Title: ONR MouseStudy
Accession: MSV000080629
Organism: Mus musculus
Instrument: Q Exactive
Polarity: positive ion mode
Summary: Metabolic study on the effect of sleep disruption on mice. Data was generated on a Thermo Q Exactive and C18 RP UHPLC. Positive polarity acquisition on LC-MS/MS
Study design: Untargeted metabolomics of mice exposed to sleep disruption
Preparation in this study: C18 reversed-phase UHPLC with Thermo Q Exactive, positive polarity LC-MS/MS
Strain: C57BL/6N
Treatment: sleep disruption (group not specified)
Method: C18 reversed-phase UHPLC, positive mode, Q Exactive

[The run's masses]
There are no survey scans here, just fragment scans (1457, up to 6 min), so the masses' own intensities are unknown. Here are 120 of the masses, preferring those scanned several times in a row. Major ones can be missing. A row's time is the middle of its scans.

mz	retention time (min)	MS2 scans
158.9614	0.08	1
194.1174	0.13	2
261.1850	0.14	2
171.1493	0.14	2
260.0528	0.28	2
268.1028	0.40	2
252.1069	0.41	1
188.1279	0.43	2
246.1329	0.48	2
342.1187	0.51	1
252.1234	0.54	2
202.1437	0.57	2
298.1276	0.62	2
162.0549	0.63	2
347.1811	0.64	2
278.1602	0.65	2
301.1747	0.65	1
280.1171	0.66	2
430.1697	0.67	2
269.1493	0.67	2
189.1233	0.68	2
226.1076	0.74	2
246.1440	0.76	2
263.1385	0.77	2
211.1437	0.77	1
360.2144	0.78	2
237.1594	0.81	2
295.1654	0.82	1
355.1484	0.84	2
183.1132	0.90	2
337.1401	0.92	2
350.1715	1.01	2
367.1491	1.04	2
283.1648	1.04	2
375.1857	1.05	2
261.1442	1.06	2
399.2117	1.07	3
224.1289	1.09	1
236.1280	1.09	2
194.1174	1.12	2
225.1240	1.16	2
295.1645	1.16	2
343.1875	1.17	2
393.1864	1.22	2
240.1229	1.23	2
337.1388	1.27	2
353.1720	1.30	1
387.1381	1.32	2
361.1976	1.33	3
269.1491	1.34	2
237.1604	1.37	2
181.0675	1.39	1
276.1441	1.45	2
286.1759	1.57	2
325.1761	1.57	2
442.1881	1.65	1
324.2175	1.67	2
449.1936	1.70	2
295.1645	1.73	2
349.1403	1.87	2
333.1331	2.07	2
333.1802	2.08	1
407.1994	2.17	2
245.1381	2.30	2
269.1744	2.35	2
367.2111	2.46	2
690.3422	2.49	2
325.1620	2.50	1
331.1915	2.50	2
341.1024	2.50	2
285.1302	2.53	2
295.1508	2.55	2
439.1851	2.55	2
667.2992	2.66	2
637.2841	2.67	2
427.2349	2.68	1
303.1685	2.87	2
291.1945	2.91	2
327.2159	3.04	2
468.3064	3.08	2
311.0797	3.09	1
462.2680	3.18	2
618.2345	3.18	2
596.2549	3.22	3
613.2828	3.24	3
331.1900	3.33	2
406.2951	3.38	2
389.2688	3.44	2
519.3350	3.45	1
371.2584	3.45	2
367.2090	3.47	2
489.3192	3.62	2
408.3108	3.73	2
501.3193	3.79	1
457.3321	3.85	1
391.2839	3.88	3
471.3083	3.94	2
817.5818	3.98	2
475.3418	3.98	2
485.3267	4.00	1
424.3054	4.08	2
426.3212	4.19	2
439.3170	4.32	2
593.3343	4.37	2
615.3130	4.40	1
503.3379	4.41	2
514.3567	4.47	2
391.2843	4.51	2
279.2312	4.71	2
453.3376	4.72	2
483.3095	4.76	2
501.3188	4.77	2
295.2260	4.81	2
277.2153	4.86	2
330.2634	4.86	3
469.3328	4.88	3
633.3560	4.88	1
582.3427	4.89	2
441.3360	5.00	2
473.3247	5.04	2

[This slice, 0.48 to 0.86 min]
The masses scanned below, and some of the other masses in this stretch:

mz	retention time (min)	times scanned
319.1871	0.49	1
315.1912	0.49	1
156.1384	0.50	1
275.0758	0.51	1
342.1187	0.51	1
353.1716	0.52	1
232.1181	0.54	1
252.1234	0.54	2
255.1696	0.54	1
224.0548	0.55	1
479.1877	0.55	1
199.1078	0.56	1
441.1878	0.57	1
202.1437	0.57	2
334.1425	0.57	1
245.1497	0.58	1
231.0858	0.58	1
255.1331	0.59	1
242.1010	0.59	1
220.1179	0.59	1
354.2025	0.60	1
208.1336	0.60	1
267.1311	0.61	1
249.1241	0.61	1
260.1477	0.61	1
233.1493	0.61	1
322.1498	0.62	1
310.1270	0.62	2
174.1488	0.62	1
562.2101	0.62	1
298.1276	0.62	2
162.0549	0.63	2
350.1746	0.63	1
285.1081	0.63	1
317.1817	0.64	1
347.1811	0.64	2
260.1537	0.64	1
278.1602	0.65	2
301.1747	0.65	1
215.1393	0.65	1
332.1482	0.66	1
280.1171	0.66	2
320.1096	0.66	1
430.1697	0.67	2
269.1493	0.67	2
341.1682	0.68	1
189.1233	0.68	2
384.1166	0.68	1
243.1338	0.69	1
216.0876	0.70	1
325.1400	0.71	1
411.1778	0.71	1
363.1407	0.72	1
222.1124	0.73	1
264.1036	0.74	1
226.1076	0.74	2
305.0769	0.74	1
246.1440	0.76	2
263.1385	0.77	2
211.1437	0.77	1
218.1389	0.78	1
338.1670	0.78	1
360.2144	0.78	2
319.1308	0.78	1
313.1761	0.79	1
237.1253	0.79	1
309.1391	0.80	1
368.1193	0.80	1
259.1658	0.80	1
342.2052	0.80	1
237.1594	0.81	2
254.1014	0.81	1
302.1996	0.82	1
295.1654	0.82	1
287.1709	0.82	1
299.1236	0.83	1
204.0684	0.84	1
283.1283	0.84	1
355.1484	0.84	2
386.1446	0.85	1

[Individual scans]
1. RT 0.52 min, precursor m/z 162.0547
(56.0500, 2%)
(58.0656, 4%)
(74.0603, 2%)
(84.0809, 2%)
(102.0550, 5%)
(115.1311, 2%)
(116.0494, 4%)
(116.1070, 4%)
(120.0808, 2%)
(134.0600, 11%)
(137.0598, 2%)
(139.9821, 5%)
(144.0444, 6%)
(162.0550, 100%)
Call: Ion C9H8NO2+, likely [M+H]+ of C9H7NO2; structure open.

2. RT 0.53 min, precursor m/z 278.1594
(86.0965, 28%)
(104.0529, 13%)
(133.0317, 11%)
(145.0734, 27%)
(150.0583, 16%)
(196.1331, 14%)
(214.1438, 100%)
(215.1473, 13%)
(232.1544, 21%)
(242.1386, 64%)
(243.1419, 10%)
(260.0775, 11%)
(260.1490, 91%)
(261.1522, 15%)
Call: Ion C12H24NO6+, likely [M+H]+ of C12H23NO6; structure open.
Assigned peaks: 86.0965 C5H12N+; 196.1331 C11H18NO2+; 214.1438 C11H20NO3+; 232.1544 C11H22NO4+; 242.1386 C12H20NO4+; 260.1490 C12H22NO5+

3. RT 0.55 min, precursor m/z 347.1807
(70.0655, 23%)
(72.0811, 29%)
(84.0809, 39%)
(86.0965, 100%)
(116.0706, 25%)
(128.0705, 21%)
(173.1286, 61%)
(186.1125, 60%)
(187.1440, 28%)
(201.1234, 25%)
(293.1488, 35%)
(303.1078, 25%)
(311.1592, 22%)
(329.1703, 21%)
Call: Tentative composition C15H27N2O7+. This scan alone may not settle the call.
Assigned peaks: 70.0655 C4H8N+; 72.0811 C4H10N+; 84.0809 C5H10N+; 86.0965 C5H12N+; 116.0706 C5H10NO2+; 128.0705 C6H10NO2+; 173.1286 C8H17N2O2+; 186.1125 C9H16NO3+; 187.1440 C9H19N2O2+; 201.1234 C9H17N2O3+; 293.1488 C15H21N2O4+; 311.1592 C15H23N2O5+; 329.1703 C15H25N2O6+

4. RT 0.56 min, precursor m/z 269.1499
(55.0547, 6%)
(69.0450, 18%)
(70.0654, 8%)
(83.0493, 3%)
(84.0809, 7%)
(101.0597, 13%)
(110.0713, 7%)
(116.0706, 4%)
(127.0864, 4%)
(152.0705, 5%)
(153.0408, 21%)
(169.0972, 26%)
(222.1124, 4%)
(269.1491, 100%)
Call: Tentative composition C13H21N2O4+. The call may need more than this one scan.
Assigned peaks: 55.0547 C4H7+; 69.0450 C3H5N2+; 70.0654 C4H8N+; 83.0493 C5H7O+; 84.0809 C5H10N+; 101.0597 C5H9O2+; 116.0706 C5H10NO2+; 127.0864 C6H11N2O+; 152.0705 C8H10NO2+; 169.0972 C8H13N2O2+; 222.1124 C12H16NO3+; 269.1491 C13H21N2O4+ (precursor)

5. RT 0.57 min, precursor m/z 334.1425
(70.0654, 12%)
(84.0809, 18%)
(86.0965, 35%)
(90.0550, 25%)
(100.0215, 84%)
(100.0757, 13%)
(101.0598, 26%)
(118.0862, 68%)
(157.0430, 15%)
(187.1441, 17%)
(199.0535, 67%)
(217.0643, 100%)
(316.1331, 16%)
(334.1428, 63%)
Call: Losses from the precursor: H2O to 316.1331. By mass alone: 118.0862 C5H12NO2+, 90.0550 C3H8NO2+, 86.0965 C5H12N+, 84.0809 C5H10N+, 70.0654 C4H8N+. Often a marker: 86.0965 (leucine or isoleucine immonium), 84.0809 (lysine or pipecolate immonium); isomers are possible. Ranked ion formulas (unconfirmed): C13H24N3O5S+ 0.45. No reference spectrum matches.

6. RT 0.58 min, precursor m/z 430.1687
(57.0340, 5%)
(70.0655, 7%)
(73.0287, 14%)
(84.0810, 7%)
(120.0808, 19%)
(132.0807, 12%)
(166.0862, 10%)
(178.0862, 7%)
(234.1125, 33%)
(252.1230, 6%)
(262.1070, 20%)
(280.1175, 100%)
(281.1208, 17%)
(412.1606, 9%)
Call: Ion C19H28NO10+, likely [M+H]+ of C19H27NO10; structure open.
Assigned peaks: 57.0340 C3H5O+; 70.0655 C4H8N+; 73.0287 C3H5O2+; 84.0810 C5H10N+; 120.0808 C8H10N+; 132.0807 C9H10N+; 166.0862 C9H12NO2+; 178.0862 C10H12NO2+; 234.1125 C13H16NO3+; 252.1230 C13H18NO4+; 262.1070 C14H16NO4+; 280.1175 C14H18NO5+; 412.1606 C19H26NO9+

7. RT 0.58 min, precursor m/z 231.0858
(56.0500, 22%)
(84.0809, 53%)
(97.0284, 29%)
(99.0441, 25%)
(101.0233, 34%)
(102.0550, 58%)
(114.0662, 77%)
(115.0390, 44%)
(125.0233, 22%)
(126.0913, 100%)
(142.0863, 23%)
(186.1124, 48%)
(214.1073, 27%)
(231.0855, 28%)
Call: Losses from the precursor: C5H8O4 to 99.0441. By mass alone: 115.0390 C5H7O3+, 102.0550 C4H8NO2+, 101.0233 C4H5O3+, 84.0809 C5H10N+, 56.0500 C3H6N+. Often a marker: 84.0809 (lysine or pipecolate immonium); isomers are possible. Formula: undetermined. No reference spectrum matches.

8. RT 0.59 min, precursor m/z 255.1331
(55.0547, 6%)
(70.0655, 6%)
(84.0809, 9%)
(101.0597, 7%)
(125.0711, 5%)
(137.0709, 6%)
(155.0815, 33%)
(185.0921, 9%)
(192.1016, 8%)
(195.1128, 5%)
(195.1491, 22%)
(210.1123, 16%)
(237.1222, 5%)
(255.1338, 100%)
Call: Ion C12H19N2O4+, likely [M+H]+ of C12H18N2O4; structure open.
Assigned peaks: 55.0547 C4H7+; 70.0655 C4H8N+; 84.0809 C5H10N+; 101.0597 C5H9O2+; 125.0711 C6H9N2O+; 137.0709 C7H9N2O+; 155.0815 C7H11N2O2+; 185.0921 C8H13N2O3+; 192.1016 C11H14NO2+; 195.1128 C10H15N2O2+; 210.1123 C11H16NO3+; 237.1222 C12H17N2O3+; 255.1338 C12H19N2O4+ (precursor)

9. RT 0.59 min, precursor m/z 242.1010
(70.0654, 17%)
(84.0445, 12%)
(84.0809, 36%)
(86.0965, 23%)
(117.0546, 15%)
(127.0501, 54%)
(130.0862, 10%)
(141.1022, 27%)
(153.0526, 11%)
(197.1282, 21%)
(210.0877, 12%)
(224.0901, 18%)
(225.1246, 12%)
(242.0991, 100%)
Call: Ion C9H17NNaO5+, likely [M+Na]+ of C9H17NO5; structure open.
Chance of each structure for C9H17NO5 [M+Na]+: 17% pantothenic acid, CC(C)(CO)C(O)C(=O)NCCC(=O)O; 83% none of these
Assigned peaks: 70.0654 C4H8N+; 84.0445 C4H6NO+; 84.0809 C5H10N+; 86.0965 C5H12N+; 117.0546 C5H9O3+; 130.0862 C6H12NO2+; 153.0526 C6H10NaO3+; 224.0901 C9H15NNaO4+; 242.0991 C9H17NNaO5+ (precursor)

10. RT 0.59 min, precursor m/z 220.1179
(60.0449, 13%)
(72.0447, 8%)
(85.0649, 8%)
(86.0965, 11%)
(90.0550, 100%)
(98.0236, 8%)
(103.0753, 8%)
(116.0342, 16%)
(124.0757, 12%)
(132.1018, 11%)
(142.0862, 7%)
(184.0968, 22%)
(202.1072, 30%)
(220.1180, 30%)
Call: Comes out with scan 9, and the two masses fit one molecule, C9H17NO5, as [M+Na]+ there and [M+H]+ here. pantothenic acid, C9H17NO5, [M+H]+, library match (level 2). SMILES C(O)C(C)(C)C(O)C(=O)NCCC(=O)O.
Assigned peaks: 72.0447 C3H6NO+; 85.0649 C5H9O+; 86.0965 C5H12N+; 90.0550 C3H8NO2+; 98.0236 C4H4NO2+; 103.0753 C5H11O2+; 116.0342 C4H6NO3+; 124.0757 C7H10NO+; 142.0862 C7H12NO2+; 184.0968 C9H14NO3+; 202.1072 C9H16NO4+; 220.1180 C9H18NO5+ (precursor)

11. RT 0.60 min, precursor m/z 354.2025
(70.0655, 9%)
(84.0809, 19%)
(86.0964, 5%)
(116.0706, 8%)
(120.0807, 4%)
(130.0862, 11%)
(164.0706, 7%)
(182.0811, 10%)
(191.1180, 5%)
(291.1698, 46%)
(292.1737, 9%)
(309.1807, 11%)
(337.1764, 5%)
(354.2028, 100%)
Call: Tentative composition C17H28N3O5+. The call may need more than this one scan.
Assigned peaks: 70.0655 C4H8N+; 84.0809 C5H10N+; 86.0964 C5H12N+; 116.0706 C5H10NO2+; 120.0807 C8H10N+; 130.0862 C6H12NO2+; 164.0706 C9H10NO2+; 182.0811 C9H12NO3+; 191.1180 C11H15N2O+; 291.1698 C16H23N2O3+; 309.1807 C16H25N2O4+; 337.1764 C17H25N2O5+; 354.2028 C17H28N3O5+ (precursor)

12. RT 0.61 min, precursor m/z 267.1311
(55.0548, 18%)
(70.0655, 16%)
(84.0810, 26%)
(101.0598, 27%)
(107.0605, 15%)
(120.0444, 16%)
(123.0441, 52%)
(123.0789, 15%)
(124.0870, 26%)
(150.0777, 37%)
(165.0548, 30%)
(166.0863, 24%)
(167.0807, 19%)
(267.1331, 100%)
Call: Composition C11H20N2NaO4+; not identified further. Another ion of the same compound would help confirm this.
Assigned peaks: 55.0548 C4H7+; 70.0655 C4H8N+; 84.0810 C5H10N+; 101.0598 C5H9O2+; 107.0605 C6H7N2+; 120.0444 C7H6NO+; 123.0441 C7H7O2+; 123.0789 C6H12NaO+; 165.0548 C9H9O3+; 166.0863 C9H12NO2+; 167.0807 C8H11N2O2+; 267.1331 C11H20N2NaO4+ (precursor)

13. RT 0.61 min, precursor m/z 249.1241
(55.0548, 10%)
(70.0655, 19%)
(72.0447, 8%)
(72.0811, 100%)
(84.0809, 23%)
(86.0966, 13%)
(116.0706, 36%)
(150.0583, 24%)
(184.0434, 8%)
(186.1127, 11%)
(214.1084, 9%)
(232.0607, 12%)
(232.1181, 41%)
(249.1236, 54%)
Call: By mass alone: 116.0706 C5H10NO2+, 86.0966 C5H12N+, 84.0809 C5H10N+, 72.0811 C4H10N+, 72.0447 C3H6NO+, 70.0655 C4H8N+, 55.0548 C4H7+. Often a marker: 84.0809 (lysine or pipecolate immonium), 70.0655 (proline immonium); isomers are possible. Formula: undetermined. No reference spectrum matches.

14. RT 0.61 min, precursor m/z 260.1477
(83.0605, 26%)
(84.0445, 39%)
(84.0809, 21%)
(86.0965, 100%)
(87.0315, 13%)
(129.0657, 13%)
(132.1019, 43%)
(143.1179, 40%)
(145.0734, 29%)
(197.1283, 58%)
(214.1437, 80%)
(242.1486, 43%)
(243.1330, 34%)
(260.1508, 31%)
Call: Comes out with scan 2, and together they fit one molecule, C12H23NO6, as [M+H]+ there and [M+H-H2O]+ here. The ion is then C12H22NO5+.
Assigned peaks: 84.0445 C4H6NO+; 84.0809 C5H10N+; 86.0965 C5H12N+; 132.1019 C6H14NO2+; 214.1437 C11H20NO3+; 260.1508 C12H22NO5+ (precursor)

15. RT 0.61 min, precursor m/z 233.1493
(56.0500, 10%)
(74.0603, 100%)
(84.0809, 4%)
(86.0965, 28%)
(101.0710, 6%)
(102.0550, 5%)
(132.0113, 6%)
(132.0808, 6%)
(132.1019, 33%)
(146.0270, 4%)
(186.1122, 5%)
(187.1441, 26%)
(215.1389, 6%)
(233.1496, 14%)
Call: Ion C10H21N2O4+, likely [M+H]+ of C10H20N2O4; structure open.
Assigned peaks: 56.0500 C3H6N+; 74.0603 C3H8NO+; 84.0809 C5H10N+; 86.0965 C5H12N+; 101.0710 C4H9N2O+; 102.0550 C4H8NO2+; 132.0808 C9H10N+; 132.1019 C6H14NO2+; 186.1122 C9H16NO3+; 187.1441 C9H19N2O2+; 215.1389 C10H19N2O3+; 233.1496 C10H21N2O4+ (precursor)

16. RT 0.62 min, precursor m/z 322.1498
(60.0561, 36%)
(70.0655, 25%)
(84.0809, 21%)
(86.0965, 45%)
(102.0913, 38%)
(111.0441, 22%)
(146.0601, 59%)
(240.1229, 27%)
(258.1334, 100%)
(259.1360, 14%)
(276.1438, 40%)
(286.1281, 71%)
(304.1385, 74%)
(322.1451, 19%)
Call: Ion C13H24NO8+, likely [M+H]+ of C13H23NO8; structure open.
Assigned peaks: 70.0655 C4H8N+; 84.0809 C5H10N+; 86.0965 C5H12N+; 102.0913 C5H12NO+; 111.0441 C6H7O2+; 146.0601 C9H8NO+; 240.1229 C12H18NO4+; 258.1334 C12H20NO5+; 276.1438 C12H22NO6+; 286.1281 C13H20NO6+; 304.1385 C13H22NO7+

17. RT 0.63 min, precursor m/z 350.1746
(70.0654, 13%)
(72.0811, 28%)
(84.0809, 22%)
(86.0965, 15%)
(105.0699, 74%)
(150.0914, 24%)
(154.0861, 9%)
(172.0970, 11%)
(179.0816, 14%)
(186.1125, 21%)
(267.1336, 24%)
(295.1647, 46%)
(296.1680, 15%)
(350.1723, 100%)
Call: By mass alone: 105.0699 C8H9+, 86.0965 C5H12N+, 84.0809 C5H10N+, 72.0811 C4H10N+, 70.0654 C4H8N+. Often a marker: 86.0965 (leucine or isoleucine immonium), 84.0809 (lysine or pipecolate immonium), 70.0654 (proline immonium); isomers are possible. Formula: undetermined. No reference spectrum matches.

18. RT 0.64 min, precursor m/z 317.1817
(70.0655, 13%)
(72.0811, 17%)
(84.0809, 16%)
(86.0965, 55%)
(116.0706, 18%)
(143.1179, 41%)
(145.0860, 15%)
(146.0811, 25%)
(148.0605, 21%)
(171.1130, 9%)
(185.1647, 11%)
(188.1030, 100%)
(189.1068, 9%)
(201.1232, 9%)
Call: Ion C13H25N4O5+, likely [M+H]+ of C13H24N4O5; structure open. This scan alone may not settle the call.
Assigned peaks: 70.0655 C4H8N+; 72.0811 C4H10N+; 84.0809 C5H10N+; 86.0965 C5H12N+; 116.0706 C5H10NO2+; 143.1179 C7H15N2O+; 145.0860 C7H13O3+; 146.0811 C6H12NO3+; 148.0605 C5H10NO4+; 171.1130 C8H15N2O2+; 185.1647 C10H21N2O+; 188.1030 C7H14N3O3+; 201.1232 C9H17N2O3+

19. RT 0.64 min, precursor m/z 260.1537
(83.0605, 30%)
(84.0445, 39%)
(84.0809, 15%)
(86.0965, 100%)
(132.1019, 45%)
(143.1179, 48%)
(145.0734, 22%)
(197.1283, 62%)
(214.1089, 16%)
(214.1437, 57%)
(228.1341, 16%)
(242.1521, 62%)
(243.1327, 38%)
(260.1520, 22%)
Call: By mass alone: 86.0965 C5H12N+, 84.0809 C5H10N+, 84.0445 C4H6NO+, 83.0605 C4H7N2+. Often a marker: 86.0965 (leucine or isoleucine immonium), 84.0445 (glutamate or glutamine fragment); isomers are possible. Formula: undetermined. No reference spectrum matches.

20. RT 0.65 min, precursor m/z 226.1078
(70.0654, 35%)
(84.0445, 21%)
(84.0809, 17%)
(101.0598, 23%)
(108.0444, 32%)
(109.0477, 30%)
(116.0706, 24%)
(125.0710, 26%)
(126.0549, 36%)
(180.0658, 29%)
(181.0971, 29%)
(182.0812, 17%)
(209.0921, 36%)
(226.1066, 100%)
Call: Ion C11H16NO4+, likely [M+H]+ of C11H15NO4; structure open.
Assigned peaks: 70.0654 C4H8N+; 84.0445 C4H6NO+; 84.0809 C5H10N+; 101.0598 C5H9O2+; 108.0444 C6H6NO+; 116.0706 C5H10NO2+; 126.0549 C6H8NO2+; 180.0658 C9H10NO3+; 182.0812 C9H12NO3+; 226.1066 C11H16NO4+ (precursor)

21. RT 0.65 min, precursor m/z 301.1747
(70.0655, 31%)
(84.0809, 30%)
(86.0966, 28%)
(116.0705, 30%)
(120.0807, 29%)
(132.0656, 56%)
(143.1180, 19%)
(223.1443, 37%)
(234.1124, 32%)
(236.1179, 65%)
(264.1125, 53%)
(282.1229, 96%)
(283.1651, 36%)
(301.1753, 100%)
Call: Tentative composition C14H25N2O5+. Another ion of the same compound would help confirm this.
Assigned peaks: 70.0655 C4H8N+; 84.0809 C5H10N+; 86.0966 C5H12N+; 116.0705 C5H10NO2+; 120.0807 C8H10N+; 132.0656 C5H10NO3+; 143.1180 C7H15N2O+; 223.1443 C12H19N2O2+; 234.1124 C13H16NO3+; 283.1651 C14H23N2O4+; 301.1753 C14H25N2O5+ (precursor)

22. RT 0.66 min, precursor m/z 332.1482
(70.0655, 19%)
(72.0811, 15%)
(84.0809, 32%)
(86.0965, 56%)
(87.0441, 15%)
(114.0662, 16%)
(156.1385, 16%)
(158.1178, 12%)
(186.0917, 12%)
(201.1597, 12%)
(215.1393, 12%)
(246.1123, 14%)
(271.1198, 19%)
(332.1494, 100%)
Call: Losses from the precursor: C6H10O4 to 186.0917. By mass alone: 87.0441 C4H7O2+, 86.0965 C5H12N+, 84.0809 C5H10N+, 72.0811 C4H10N+, 70.0655 C4H8N+. Often a marker: 86.0965 (leucine or isoleucine immonium), 84.0809 (lysine or pipecolate immonium), 70.0655 (proline immonium); isomers are possible. Formula: undetermined. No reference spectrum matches.

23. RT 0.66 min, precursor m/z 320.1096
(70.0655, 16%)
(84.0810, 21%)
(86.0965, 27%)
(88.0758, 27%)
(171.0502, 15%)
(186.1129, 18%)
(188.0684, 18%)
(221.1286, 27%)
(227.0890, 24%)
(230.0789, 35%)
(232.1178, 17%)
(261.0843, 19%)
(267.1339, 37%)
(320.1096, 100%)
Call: Tentative composition C14H19NNaO6+. This scan alone may not settle the call.
Assigned peaks: 70.0655 C4H8N+; 84.0810 C5H10N+; 86.0965 C5H12N+; 88.0758 C4H10NO+; 186.1129 C9H16NO3+; 188.0684 C9H11NNaO2+; 227.0890 C9H16NaO5+; 230.0789 C11H13NNaO3+; 232.1178 C10H18NO5+; 320.1096 C14H19NNaO6+ (precursor)

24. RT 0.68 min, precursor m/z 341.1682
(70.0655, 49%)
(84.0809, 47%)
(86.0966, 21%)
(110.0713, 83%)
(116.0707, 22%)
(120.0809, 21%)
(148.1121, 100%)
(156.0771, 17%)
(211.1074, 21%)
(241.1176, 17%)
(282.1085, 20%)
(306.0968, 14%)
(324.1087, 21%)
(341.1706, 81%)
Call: By mass alone: 148.1121 C10H14N+, 120.0809 C8H10N+, 116.0707 C5H10NO2+, 86.0966 C5H12N+, 84.0809 C5H10N+, 70.0655 C4H8N+. Often a marker: 120.0809 (phenylalanine immonium), 86.0966 (leucine or isoleucine immonium), 84.0809 (lysine or pipecolate immonium); isomers are possible. Formula: undetermined. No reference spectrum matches.

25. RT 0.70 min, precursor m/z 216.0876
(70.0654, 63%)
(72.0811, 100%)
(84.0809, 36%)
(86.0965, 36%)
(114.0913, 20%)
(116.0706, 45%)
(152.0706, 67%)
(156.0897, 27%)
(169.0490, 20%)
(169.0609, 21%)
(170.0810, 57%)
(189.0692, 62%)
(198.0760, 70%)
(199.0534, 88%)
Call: Tentatively Succinyl-L-proline, O=C(O)CCC(=O)N1CCCC1C(=O)O (C9H13NO5, [M+H]+). Class: Carboxylic acids and derivatives.
Chance of each structure for C9H13NO5 [M+H]+: 58% Succinyl-L-proline, O=C(O)CCC(=O)N1CCCC1C(=O)O; 42% none of these
Assigned peaks: 70.0654 C4H8N+; 72.0811 C4H10N+; 84.0809 C5H10N+; 86.0965 C5H12N+; 114.0913 C6H12NO+; 116.0706 C5H10NO2+; 152.0706 C8H10NO2+; 169.0490 C8H9O4+; 170.0810 C8H12NO3+; 198.0760 C9H12NO4+

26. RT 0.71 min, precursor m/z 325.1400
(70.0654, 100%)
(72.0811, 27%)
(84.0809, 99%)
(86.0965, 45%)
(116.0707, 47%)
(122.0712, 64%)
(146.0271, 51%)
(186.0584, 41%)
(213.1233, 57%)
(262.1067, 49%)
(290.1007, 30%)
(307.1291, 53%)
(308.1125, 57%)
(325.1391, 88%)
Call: Tentative composition C15H21N2O6+. This scan alone may not settle the call.
Assigned peaks: 70.0654 C4H8N+; 72.0811 C4H10N+; 84.0809 C5H10N+; 86.0965 C5H12N+; 116.0707 C5H10NO2+; 213.1233 C10H17N2O3+; 262.1067 C14H16NO4+; 290.1007 C15H16NO5+; 307.1291 C15H19N2O5+; 308.1125 C15H18NO6+; 325.1391 C15H21N2O6+ (precursor)

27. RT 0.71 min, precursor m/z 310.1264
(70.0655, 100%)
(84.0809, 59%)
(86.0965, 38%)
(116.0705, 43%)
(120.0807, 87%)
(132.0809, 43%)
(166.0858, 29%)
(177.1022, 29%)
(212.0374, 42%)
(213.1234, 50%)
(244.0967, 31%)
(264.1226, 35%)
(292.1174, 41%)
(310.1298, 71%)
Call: Tentative composition C15H20NO6+.
Assigned peaks: 70.0655 C4H8N+; 84.0809 C5H10N+; 86.0965 C5H12N+; 116.0705 C5H10NO2+; 120.0807 C8H10N+; 132.0809 C9H10N+; 166.0858 C9H12NO2+; 244.0967 C14H14NO3+; 264.1226 C14H18NO4+; 292.1174 C15H18NO5+; 310.1298 C15H20NO6+ (precursor)

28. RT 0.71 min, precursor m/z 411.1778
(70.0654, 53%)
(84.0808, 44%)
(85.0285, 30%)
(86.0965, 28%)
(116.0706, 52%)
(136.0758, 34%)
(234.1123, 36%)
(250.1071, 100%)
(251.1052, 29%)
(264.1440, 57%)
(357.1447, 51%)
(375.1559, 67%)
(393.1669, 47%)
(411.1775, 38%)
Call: Ion C19H27N2O8+, likely [M+H]+ of C19H26N2O8; structure open.
Chance of each structure for C19H26N2O8 [M+H]+: 17% O=C(O)C1CCCN1C(=O)C(Cc1ccc(O)cc1)NCC1(O)OCC(O)C1O (in silico); 83% none of these
Assigned peaks: 70.0654 C4H8N+; 84.0808 C5H10N+; 85.0285 C4H5O2+; 86.0965 C5H12N+; 116.0706 C5H10NO2+; 136.0758 C8H10NO+; 234.1123 C13H16NO3+; 250.1071 C13H16NO4+; 251.1052 C17H15O2+; 264.1440 C11H22NO6+; 357.1447 C19H21N2O5+; 375.1559 C19H23N2O6+; 393.1669 C19H25N2O7+; 411.1775 C19H27N2O8+ (precursor)

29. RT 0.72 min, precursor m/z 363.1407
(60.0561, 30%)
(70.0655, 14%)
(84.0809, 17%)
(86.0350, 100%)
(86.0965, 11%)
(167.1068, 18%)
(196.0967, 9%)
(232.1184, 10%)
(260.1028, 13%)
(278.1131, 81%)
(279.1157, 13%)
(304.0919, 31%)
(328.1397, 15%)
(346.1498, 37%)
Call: By mass alone: 86.0965 C5H12N+, 84.0809 C5H10N+, 70.0655 C4H8N+. Often a marker: 84.0809 (lysine or pipecolate immonium); isomers are possible. Formula: undetermined. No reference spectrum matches.

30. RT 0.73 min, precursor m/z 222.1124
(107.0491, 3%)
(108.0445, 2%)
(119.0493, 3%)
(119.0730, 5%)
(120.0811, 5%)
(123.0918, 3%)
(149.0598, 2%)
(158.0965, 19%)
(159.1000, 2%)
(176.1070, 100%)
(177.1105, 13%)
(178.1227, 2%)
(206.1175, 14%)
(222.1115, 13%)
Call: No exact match. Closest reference: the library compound, CC(O)CNC(Cc1ccccc1)C(=O)O ([M+H]+ 224.1281), shifted by -2.0157 (-H2). That gives C12H15NO3 ([M+H]+). Reads as two fewer hydrogens (one more ring or double bond). Treat the relationship as a lead only.
Assigned peaks: 107.0491 C7H7O+; 120.0811 C8H10N+; 149.0598 C9H9O2+; 158.0965 C11H12N+; 176.1070 C11H14NO+; 178.1227 C11H16NO+; 222.1115 C12H16NO3+ (precursor)

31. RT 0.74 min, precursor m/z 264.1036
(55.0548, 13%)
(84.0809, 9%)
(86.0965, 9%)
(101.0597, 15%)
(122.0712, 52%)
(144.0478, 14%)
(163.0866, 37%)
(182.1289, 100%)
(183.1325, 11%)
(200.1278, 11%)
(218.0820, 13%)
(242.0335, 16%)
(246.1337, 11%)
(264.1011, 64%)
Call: By mass alone: 86.0965 C5H12N+, 84.0809 C5H10N+, 55.0548 C4H7+. Formula: undetermined. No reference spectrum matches.

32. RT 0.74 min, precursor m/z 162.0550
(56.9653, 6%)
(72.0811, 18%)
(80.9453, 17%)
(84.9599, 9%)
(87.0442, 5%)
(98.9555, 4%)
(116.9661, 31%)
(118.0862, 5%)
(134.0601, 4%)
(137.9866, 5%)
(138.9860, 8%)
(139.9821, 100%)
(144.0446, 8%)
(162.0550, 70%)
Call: Composition C9H8NO2+; not identified further. This scan alone may not settle the call. Much of the strong signal is not assigned to this ion.

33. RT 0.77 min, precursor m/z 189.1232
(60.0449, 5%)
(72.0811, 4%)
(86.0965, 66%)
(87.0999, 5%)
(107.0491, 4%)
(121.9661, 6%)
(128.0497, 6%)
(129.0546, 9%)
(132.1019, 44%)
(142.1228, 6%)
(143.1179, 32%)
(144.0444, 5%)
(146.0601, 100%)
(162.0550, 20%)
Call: Ion C8H17N2O3+, likely [M+H]+ of C8H16N2O3; structure open.
Chance of each structure for C8H16N2O3 [M+H]+: 21% Gly-Leu, CC(C)CC(NC(=O)CN)C(=O)O; 10% Gly-Ile, CCC(C)C(NC(=O)CN)C(=O)O; 69% none of these
Assigned peaks: 60.0449 C2H6NO+; 72.0811 C4H10N+; 86.0965 C5H12N+; 107.0491 C7H7O+; 129.0546 C6H9O3+; 132.1019 C6H14NO2+; 143.1179 C7H15N2O+

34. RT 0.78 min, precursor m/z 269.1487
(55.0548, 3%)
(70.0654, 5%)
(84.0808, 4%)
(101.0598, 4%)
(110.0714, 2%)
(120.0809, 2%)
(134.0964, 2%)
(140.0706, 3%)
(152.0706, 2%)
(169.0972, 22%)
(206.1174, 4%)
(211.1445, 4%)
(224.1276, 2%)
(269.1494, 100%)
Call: Ion C13H21N2O4+, likely [M+H]+ of C13H20N2O4; structure open.
Assigned peaks: 55.0548 C4H7+; 70.0654 C4H8N+; 84.0808 C5H10N+; 101.0598 C5H9O2+; 120.0809 C8H10N+; 134.0964 C9H12N+; 140.0706 C7H10NO2+; 152.0706 C8H10NO2+; 169.0972 C8H13N2O2+; 206.1174 C12H16NO2+; 211.1445 C11H19N2O2+; 224.1276 C12H18NO3+; 269.1494 C13H21N2O4+ (precursor)

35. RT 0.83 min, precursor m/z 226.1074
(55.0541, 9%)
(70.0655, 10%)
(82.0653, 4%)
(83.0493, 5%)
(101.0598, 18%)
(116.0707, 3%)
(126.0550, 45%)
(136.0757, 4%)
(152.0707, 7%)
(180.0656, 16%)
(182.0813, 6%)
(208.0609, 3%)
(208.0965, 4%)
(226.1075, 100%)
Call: Ion C11H16NO4+, likely [M+H]+ of C11H15NO4; structure open.
Chance of each structure for C11H15NO4 [M+H]+: 25% 5-(3-hydroxy-2-methyl-4-oxo-1-pyridinyl)pentanoic acid, Cc1c(O)c(=O)ccn1CCCCC(=O)O; 4% Cc1cc(O)cc(=O)n1CCCCC(=O)O (in silico); 71% none of these
Assigned peaks: 55.0541 C4H7+; 70.0655 C4H8N+; 82.0653 C5H8N+; 83.0493 C5H7O+; 101.0598 C5H9O2+; 116.0707 C5H10NO2+; 126.0550 C6H8NO2+; 136.0757 C8H10NO+; 152.0707 C8H10NO2+; 180.0656 C9H10NO3+; 182.0813 C9H12NO3+; 208.0965 C11H14NO3+; 226.1075 C11H16NO4+ (precursor)

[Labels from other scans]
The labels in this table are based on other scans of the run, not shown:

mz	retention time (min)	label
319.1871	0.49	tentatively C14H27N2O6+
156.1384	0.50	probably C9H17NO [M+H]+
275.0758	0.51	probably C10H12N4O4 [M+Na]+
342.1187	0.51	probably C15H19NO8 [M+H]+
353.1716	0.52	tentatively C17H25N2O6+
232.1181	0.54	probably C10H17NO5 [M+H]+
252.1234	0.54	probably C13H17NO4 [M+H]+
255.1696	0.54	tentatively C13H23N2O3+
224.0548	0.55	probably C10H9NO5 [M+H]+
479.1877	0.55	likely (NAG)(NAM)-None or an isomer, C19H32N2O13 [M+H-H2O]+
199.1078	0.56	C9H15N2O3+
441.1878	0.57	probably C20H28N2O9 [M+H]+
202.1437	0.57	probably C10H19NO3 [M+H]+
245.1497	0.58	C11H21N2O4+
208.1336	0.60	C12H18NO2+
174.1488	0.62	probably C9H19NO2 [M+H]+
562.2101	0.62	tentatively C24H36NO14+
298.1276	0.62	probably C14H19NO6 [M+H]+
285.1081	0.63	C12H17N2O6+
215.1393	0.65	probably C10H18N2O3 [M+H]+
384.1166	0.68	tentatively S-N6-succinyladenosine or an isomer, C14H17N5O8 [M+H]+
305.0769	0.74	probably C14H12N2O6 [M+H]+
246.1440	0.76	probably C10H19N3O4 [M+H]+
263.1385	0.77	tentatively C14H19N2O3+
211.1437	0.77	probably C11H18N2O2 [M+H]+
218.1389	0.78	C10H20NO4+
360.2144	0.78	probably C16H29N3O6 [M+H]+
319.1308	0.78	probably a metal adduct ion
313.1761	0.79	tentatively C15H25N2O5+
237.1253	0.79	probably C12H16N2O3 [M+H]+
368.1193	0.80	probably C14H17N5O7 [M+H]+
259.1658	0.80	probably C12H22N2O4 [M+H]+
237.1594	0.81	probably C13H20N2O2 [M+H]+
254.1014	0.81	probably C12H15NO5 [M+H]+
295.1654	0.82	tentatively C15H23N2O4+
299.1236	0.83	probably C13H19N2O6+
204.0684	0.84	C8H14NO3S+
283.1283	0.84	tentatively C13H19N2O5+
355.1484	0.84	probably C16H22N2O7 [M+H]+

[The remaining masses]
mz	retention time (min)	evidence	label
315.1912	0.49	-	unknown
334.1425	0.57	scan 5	unknown
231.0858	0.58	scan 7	unknown
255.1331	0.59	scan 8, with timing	probably C12H18N2O4 [M+H]+, though it may just be [M+Na]+ of the molecule that gives 233.1493 (C10H20N2O4)
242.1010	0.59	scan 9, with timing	probably [M+Na]+ of the molecule that gives 220.1179 (putatively pantothenic acid)
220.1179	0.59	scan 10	putatively pantothenic acid, C9H17NO5 [M+H]+
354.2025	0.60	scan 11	tentatively C17H28N3O5+
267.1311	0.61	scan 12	probably C11H20N2NaO4+
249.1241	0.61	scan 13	unknown
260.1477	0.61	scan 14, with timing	probably [M+H-H2O]+ of the molecule that gives 278.1602 (C12H23NO6)
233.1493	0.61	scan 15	probably C10H20N2O4 [M+H]+
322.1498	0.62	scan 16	probably C13H23NO8 [M+H]+
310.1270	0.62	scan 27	tentatively C15H20NO6+
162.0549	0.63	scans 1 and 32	probably C9H7NO2 [M+H]+
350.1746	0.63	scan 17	unknown
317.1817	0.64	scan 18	probably C13H24N4O5 [M+H]+
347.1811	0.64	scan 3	tentatively C15H27N2O7+
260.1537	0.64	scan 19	unknown
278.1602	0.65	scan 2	probably C12H23NO6 [M+H]+
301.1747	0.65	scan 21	tentatively C14H25N2O5+
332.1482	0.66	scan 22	unknown
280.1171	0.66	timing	probably [M+H-H2O]+ of the molecule that gives 298.1276 (C14H19NO6)
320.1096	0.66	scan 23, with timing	probably [M+Na]+ of the molecule that gives 298.1276 (C14H19NO6)
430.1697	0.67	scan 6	probably C19H27NO10 [M+H]+
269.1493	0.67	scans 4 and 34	probably C13H20N2O4 [M+H]+
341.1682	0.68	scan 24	unknown
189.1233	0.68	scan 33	probably C8H16N2O3 [M+H]+
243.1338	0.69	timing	probably [M+NH4]+ of the molecule that gives 226.1076 (C11H15NO4)
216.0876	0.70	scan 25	tentatively Succinyl-L-proline, C9H13NO5 [M+H]+
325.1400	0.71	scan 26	tentatively C15H21N2O6+
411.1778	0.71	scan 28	probably C19H26N2O8 [M+H]+
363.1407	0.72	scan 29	unknown
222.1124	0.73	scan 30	probably C12H15NO3 [M+H]+
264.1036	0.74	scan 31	unknown
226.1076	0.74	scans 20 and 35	probably C11H15NO4 [M+H]+
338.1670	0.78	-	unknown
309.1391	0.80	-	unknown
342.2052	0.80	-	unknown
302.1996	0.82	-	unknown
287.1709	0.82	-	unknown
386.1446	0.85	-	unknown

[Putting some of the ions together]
- At 0.59 min, 2 masses probably come from one molecule, putatively pantothenic acid (C9H17NO5): 220.1179 [M+H]+ and 242.1010 [M+Na]+.
- At 0.62 min, 3 masses probably come from one molecule, C14H19NO6: 298.1276 [M+H]+, 320.1096 [M+Na]+ and 280.1171 [M+H-H2O]+.
- At 0.65 min, 2 masses probably come from one molecule, C12H23NO6: 278.1602 [M+H]+ and 260.1477 [M+H-H2O]+.
- At 0.74 min, 2 masses probably come from one molecule, C11H15NO4: 226.1076 [M+H]+ and 243.1338 [M+NH4]+.